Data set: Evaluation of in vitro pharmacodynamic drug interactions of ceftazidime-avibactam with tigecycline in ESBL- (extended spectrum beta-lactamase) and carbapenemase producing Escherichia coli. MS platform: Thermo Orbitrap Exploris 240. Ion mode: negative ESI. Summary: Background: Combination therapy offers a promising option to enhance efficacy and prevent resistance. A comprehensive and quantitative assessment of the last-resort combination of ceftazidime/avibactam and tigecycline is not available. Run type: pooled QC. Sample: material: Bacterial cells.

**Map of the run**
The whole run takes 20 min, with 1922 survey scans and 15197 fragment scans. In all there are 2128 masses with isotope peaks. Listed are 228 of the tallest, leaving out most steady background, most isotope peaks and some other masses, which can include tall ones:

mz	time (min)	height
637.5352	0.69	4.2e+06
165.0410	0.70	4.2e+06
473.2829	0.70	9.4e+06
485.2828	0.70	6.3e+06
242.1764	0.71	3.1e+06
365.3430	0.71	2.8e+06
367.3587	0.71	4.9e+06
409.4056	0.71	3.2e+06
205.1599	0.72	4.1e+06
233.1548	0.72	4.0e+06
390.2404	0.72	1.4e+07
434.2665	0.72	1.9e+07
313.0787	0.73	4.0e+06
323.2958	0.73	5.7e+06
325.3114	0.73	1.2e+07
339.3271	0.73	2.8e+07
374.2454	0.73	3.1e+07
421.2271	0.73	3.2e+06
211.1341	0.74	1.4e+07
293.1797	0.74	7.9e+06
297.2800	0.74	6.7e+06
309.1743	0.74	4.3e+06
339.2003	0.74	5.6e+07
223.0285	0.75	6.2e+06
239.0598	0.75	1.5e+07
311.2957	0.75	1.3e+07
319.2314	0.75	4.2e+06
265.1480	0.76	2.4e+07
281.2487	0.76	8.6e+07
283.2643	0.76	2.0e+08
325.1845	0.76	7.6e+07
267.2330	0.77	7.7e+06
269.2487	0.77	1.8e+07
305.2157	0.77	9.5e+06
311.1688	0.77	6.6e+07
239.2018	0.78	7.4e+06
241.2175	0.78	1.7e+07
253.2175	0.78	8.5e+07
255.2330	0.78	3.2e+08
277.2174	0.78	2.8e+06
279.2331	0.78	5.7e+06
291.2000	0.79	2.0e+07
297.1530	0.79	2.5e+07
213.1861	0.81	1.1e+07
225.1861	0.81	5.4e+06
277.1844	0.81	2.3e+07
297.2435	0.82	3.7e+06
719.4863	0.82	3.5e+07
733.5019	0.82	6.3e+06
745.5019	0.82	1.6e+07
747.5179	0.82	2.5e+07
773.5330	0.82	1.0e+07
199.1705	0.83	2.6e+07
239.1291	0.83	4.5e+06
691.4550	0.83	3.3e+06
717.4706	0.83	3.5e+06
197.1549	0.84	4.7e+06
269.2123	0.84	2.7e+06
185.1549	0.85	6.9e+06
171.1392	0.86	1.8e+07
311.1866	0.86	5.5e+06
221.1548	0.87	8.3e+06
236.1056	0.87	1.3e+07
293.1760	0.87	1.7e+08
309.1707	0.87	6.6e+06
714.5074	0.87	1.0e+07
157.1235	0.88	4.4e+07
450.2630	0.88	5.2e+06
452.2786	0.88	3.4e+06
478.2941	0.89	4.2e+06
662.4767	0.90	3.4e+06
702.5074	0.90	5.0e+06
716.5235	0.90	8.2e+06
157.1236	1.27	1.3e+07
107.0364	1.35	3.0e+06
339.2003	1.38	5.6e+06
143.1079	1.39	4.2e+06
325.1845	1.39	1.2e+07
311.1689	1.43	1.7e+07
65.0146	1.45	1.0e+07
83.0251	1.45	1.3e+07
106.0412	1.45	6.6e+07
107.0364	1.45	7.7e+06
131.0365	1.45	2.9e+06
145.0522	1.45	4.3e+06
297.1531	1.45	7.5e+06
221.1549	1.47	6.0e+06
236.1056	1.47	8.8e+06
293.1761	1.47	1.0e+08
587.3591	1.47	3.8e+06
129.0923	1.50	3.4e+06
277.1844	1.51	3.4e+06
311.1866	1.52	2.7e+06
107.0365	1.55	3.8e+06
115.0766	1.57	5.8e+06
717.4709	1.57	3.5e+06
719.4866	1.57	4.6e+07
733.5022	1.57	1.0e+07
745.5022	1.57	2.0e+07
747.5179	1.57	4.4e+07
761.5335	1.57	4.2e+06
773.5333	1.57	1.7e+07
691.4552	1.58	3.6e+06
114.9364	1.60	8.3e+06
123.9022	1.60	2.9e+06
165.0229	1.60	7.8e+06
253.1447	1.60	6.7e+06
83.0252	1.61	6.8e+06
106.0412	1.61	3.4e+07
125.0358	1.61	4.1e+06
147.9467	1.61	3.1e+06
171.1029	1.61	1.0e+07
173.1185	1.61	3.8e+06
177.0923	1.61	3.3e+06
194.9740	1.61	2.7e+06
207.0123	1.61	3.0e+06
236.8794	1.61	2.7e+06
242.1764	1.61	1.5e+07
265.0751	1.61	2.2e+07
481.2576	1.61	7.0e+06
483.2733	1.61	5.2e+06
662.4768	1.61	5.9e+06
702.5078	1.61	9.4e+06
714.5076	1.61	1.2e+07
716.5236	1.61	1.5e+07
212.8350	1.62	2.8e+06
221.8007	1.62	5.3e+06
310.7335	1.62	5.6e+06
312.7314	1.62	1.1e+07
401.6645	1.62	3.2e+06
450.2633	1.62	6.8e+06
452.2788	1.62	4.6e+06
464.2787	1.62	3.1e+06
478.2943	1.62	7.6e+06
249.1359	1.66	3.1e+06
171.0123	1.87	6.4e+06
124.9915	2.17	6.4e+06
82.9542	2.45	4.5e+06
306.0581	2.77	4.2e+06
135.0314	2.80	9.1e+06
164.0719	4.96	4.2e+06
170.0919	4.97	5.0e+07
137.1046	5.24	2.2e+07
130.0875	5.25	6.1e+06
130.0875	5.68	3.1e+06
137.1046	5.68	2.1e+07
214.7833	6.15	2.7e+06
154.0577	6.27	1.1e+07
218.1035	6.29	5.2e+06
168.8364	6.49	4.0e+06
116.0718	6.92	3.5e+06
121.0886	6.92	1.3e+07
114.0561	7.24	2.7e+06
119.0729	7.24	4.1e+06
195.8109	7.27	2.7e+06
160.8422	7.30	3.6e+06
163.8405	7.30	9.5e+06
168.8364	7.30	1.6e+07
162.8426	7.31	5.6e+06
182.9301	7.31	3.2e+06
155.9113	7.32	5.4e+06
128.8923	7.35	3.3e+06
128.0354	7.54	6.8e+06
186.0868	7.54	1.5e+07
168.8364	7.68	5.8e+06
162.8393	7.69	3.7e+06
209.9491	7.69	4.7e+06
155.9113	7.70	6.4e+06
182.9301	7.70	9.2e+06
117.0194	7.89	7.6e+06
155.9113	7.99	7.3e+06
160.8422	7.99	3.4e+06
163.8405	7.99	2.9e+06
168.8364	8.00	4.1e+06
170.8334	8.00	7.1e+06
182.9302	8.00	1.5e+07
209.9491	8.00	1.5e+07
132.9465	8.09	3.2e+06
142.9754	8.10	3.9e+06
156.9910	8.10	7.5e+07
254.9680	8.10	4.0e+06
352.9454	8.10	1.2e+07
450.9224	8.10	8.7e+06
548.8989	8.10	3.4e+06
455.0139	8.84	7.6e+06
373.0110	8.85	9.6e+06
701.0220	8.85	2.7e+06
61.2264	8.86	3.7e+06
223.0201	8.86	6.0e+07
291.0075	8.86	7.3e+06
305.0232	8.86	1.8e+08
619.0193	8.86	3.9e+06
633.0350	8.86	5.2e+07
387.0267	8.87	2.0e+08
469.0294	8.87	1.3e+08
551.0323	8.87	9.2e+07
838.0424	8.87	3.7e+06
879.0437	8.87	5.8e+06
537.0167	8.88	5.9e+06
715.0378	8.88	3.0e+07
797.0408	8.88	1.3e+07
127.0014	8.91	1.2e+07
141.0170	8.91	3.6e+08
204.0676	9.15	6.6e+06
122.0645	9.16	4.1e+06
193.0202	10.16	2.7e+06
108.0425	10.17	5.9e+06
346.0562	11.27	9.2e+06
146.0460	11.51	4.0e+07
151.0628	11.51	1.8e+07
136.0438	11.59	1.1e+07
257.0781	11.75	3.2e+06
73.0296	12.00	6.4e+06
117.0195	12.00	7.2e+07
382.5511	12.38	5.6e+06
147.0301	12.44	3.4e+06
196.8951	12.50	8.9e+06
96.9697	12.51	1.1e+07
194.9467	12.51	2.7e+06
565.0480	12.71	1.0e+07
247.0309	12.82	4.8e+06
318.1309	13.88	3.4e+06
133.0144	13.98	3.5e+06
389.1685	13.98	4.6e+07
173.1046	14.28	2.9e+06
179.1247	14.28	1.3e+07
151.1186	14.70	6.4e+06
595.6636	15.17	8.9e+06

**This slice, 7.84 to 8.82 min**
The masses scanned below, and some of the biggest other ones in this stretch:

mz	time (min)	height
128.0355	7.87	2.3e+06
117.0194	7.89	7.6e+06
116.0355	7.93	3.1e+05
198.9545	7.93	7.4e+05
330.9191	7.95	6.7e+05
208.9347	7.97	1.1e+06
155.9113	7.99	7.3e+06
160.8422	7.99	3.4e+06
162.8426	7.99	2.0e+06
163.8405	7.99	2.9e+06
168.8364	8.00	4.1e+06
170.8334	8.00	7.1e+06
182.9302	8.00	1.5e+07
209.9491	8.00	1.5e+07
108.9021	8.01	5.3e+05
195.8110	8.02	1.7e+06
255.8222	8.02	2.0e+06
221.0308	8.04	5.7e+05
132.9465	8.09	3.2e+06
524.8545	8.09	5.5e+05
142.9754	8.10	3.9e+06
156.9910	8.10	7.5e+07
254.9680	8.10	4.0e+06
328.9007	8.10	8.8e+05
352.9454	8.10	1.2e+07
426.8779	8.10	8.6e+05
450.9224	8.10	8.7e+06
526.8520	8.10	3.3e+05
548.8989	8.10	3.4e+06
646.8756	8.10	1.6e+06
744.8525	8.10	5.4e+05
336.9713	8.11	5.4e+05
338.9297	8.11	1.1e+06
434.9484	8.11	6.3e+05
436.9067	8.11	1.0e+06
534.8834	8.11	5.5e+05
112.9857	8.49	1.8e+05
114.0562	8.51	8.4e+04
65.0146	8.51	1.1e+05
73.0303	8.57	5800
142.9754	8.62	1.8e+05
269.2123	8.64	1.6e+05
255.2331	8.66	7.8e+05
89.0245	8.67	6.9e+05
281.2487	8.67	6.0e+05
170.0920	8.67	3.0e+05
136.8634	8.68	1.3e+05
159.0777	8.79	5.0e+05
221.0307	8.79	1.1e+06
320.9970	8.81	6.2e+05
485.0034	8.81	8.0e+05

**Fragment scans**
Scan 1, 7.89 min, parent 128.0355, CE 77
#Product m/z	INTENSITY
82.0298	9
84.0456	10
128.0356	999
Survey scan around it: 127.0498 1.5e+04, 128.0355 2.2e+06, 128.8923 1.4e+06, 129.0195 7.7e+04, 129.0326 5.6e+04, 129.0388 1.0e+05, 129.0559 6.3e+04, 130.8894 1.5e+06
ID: The ion is C5H6NO3-.
Fragment ions:
m/z 82.0298 C4H4NO-
m/z 84.0456 C4H6NO-
m/z 128.0356 C5H6NO3- (precursor)

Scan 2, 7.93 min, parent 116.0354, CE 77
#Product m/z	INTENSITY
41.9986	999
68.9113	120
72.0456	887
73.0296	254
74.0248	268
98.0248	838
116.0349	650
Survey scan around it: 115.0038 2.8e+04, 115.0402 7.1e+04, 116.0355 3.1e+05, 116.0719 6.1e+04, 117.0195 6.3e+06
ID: The ion is C4H6NO3-.
Fragment ions:
m/z 41.9986 CNO-
m/z 72.0456 C3H6NO-
m/z 73.0296 C3H5O2-
m/z 74.0248 C2H4NO2-
m/z 98.0248 C4H4NO2-
m/z 116.0349 C4H6NO3- (precursor)

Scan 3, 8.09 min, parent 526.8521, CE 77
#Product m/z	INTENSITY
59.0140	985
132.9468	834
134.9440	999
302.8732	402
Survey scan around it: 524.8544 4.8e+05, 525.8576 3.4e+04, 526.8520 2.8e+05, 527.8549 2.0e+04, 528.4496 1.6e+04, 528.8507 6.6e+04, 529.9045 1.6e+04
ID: Likely inorganic or metal-containing ion.

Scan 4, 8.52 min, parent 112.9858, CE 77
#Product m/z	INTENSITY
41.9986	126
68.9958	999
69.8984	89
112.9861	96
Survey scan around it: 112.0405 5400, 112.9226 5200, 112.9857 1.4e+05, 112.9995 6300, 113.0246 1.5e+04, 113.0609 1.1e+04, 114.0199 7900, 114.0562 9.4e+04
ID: Likely formula C2HF3O2 ([M-H]-, ion C2F3O2-).
Fragment ions:
m/z 68.9958 CF3-
m/z 112.9861 C2F3O2- (precursor)
Structure candidates for C2HF3O2 [M-H]-, most likely first:
Trifluoroacetic acid, O=C(O)C(F)(F)F, p=0.49
2,2-difluoro-2-hydroxyacetyl fluoride, O=C(F)C(O)(F)F, p=0.10
difluoromethyl carbonofluoridate, O=C(F)OC(F)F, p=0.05
other, p=0.36

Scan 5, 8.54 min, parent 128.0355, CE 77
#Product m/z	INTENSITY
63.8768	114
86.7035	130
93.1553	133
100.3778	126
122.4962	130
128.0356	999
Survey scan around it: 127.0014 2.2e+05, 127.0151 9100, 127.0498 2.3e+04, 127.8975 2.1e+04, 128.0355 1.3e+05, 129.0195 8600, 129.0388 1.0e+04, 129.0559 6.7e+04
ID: Best ion formula, uncertain: C5H6NO3-. A better scan would help confirm this.

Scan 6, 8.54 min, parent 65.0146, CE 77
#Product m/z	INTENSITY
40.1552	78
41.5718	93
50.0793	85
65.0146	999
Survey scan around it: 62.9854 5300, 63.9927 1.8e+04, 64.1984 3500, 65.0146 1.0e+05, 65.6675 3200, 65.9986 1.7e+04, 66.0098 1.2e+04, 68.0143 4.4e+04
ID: The ion is C3HN2-. This ion alone may not settle the call.

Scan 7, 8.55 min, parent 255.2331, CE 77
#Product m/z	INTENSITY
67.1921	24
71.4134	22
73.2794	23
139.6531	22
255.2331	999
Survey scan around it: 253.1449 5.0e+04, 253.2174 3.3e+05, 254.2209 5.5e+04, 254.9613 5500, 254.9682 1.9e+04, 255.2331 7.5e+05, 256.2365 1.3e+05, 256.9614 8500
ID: The ion is C16H31O2-. A better scan would help confirm this.

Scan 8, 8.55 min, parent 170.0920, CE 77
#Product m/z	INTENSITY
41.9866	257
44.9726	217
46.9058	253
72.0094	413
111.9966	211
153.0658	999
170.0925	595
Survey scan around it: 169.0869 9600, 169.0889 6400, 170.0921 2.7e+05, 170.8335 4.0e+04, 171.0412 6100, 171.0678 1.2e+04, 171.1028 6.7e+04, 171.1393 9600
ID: Neutral losses: NH3 to 153.0658. No confident formula. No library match.

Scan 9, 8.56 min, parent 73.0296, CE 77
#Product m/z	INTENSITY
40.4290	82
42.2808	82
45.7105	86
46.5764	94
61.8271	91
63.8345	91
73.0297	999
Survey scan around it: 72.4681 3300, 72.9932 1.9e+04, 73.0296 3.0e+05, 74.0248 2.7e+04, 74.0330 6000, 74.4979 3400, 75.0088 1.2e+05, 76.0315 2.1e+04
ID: Best ion formula, uncertain: C3H5O2-. A better scan would help confirm this.

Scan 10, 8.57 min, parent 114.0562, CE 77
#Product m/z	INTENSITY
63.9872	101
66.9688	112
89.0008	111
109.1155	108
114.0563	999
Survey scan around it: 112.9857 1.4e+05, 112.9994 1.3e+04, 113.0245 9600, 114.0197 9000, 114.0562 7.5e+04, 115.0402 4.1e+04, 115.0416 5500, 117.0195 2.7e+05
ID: Best ion formula, uncertain: C5H8NO2-.

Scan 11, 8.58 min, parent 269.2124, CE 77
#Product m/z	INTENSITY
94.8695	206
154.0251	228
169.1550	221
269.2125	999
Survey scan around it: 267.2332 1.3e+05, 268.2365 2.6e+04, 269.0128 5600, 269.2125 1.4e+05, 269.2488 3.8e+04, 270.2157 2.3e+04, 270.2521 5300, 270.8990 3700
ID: Best ion formula, uncertain: C16H29O3-.

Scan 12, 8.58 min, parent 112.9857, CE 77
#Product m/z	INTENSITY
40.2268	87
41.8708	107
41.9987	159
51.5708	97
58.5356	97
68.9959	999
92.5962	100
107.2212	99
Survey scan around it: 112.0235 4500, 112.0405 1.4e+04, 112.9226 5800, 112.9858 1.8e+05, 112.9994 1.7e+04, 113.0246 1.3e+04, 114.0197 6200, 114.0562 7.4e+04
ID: [M-H]- of C2HF3O2; best candidate, uncertain: Trifluoroacetic acid, O=C(O)C(F)(F)F. Class: Carboxylic acids and derivatives.
Fragment ions:
m/z 68.9959 CF3-
Structure candidates for C2HF3O2 [M-H]-, most likely first:
Trifluoroacetic acid, O=C(O)C(F)(F)F, p=0.52
other, p=0.48

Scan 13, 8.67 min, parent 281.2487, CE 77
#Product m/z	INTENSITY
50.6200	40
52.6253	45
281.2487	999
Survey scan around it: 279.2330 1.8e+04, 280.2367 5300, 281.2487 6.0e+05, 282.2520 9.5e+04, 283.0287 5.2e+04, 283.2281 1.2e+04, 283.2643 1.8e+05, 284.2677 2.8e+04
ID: The ion is C18H33O2-. A better scan would help confirm this.

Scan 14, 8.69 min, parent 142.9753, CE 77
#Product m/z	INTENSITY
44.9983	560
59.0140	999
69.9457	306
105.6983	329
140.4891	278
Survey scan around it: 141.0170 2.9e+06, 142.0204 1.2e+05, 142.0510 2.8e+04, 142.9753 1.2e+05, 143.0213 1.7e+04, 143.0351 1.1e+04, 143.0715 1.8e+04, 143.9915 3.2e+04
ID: Reads as salt cluster ion (C3H4O4K-). A better scan would help confirm this.

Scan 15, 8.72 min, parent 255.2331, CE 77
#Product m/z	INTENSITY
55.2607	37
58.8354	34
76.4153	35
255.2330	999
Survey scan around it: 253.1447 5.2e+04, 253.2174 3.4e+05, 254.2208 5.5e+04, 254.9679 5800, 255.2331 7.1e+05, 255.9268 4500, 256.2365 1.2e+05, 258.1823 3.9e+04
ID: The ion is C16H31O2-. A better scan would help confirm this.

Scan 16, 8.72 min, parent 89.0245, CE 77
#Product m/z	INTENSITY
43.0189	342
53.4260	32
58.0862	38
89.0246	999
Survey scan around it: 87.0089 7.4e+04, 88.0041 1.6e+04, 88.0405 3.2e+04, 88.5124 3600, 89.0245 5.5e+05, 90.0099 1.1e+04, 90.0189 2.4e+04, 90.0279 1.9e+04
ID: The ion is C3H5O3-. A better scan would help confirm this.
Fragment ions:
m/z 43.0189 C2H3O-
m/z 89.0246 C3H5O3- (precursor)

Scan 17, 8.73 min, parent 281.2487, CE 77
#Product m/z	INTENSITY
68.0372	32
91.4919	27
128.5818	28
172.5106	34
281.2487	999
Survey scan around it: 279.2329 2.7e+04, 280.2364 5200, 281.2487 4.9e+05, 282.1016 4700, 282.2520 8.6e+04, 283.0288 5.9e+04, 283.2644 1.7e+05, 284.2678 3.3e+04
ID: The ion is C18H33O2-. A better scan would help confirm this.

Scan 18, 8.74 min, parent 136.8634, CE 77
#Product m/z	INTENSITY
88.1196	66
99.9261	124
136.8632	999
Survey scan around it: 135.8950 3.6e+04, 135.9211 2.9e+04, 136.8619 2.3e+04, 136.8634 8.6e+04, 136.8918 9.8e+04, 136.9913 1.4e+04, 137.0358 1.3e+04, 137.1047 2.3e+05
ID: Likely inorganic or metal-containing ion. A better scan would help confirm this. The spectrum may be mixed.

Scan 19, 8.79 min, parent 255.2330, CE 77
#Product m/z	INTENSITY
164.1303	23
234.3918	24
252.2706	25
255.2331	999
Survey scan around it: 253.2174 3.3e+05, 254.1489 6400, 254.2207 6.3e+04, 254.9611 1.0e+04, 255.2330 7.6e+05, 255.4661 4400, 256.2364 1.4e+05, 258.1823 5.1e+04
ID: The ion is C16H31O2-. A better scan would help confirm this.

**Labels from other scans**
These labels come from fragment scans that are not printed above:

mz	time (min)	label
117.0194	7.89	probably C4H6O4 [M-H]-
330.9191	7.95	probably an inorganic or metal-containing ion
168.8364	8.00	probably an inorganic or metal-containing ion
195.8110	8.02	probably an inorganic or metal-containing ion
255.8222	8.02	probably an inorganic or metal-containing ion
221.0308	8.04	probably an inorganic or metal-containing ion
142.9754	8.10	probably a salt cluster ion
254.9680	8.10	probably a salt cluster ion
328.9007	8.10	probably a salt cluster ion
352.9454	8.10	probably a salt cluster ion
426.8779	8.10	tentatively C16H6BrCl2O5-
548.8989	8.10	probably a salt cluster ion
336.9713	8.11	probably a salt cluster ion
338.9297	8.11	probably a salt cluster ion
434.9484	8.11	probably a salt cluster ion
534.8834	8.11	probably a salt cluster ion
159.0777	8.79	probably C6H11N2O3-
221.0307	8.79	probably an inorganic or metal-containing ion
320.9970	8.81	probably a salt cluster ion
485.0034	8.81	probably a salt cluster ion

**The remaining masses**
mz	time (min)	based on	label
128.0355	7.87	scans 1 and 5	C5H6NO3-
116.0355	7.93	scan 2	C4H6NO3-
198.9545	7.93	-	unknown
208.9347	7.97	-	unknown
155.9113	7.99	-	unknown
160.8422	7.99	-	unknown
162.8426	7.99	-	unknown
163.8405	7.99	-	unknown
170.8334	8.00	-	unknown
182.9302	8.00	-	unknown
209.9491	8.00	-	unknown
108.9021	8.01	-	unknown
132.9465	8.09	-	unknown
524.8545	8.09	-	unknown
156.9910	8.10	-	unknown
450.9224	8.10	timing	probably [M+CH3COO]- of the molecule that gives 426.8779 (tentatively C16H6BrClO5)
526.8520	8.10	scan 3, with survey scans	probably an isotope peak of 524.8545
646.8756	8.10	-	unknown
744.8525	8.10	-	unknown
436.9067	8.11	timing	probably [M+HCOO]- of the molecule that gives 426.8779 (tentatively C16H6BrClO5)
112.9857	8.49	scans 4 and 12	tentatively Trifluoroacetic acid, C2HF3O2 [M-H]-, usually a lab contaminant
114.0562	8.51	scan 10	tentatively C5H8NO2-
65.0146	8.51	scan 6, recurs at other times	probably C3HN2- (perhaps background, or a peak's tail)
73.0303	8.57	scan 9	tentatively C3H5O2-
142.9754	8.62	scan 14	probably a salt cluster ion
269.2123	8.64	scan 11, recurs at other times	tentatively C16H29O3- (perhaps background, or a peak's tail)
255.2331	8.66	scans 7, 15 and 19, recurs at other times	probably C16H31O2- (perhaps background, or a peak's tail)
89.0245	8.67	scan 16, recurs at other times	probably C3H5O3- (perhaps background, or a peak's tail)
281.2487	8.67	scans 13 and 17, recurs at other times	probably C18H33O2- (perhaps background, or a peak's tail)
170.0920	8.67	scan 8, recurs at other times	unknown (perhaps background, or a peak's tail)
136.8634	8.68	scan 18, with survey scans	probably an isotope peak of 134.8663

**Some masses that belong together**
- At 8.10 min, 3 masses probably come from one molecule, C16H6BrClO5: 426.8779 [M+Cl]-, 436.9067 [M+HCOO]- and 450.9224 [M+CH3COO]-.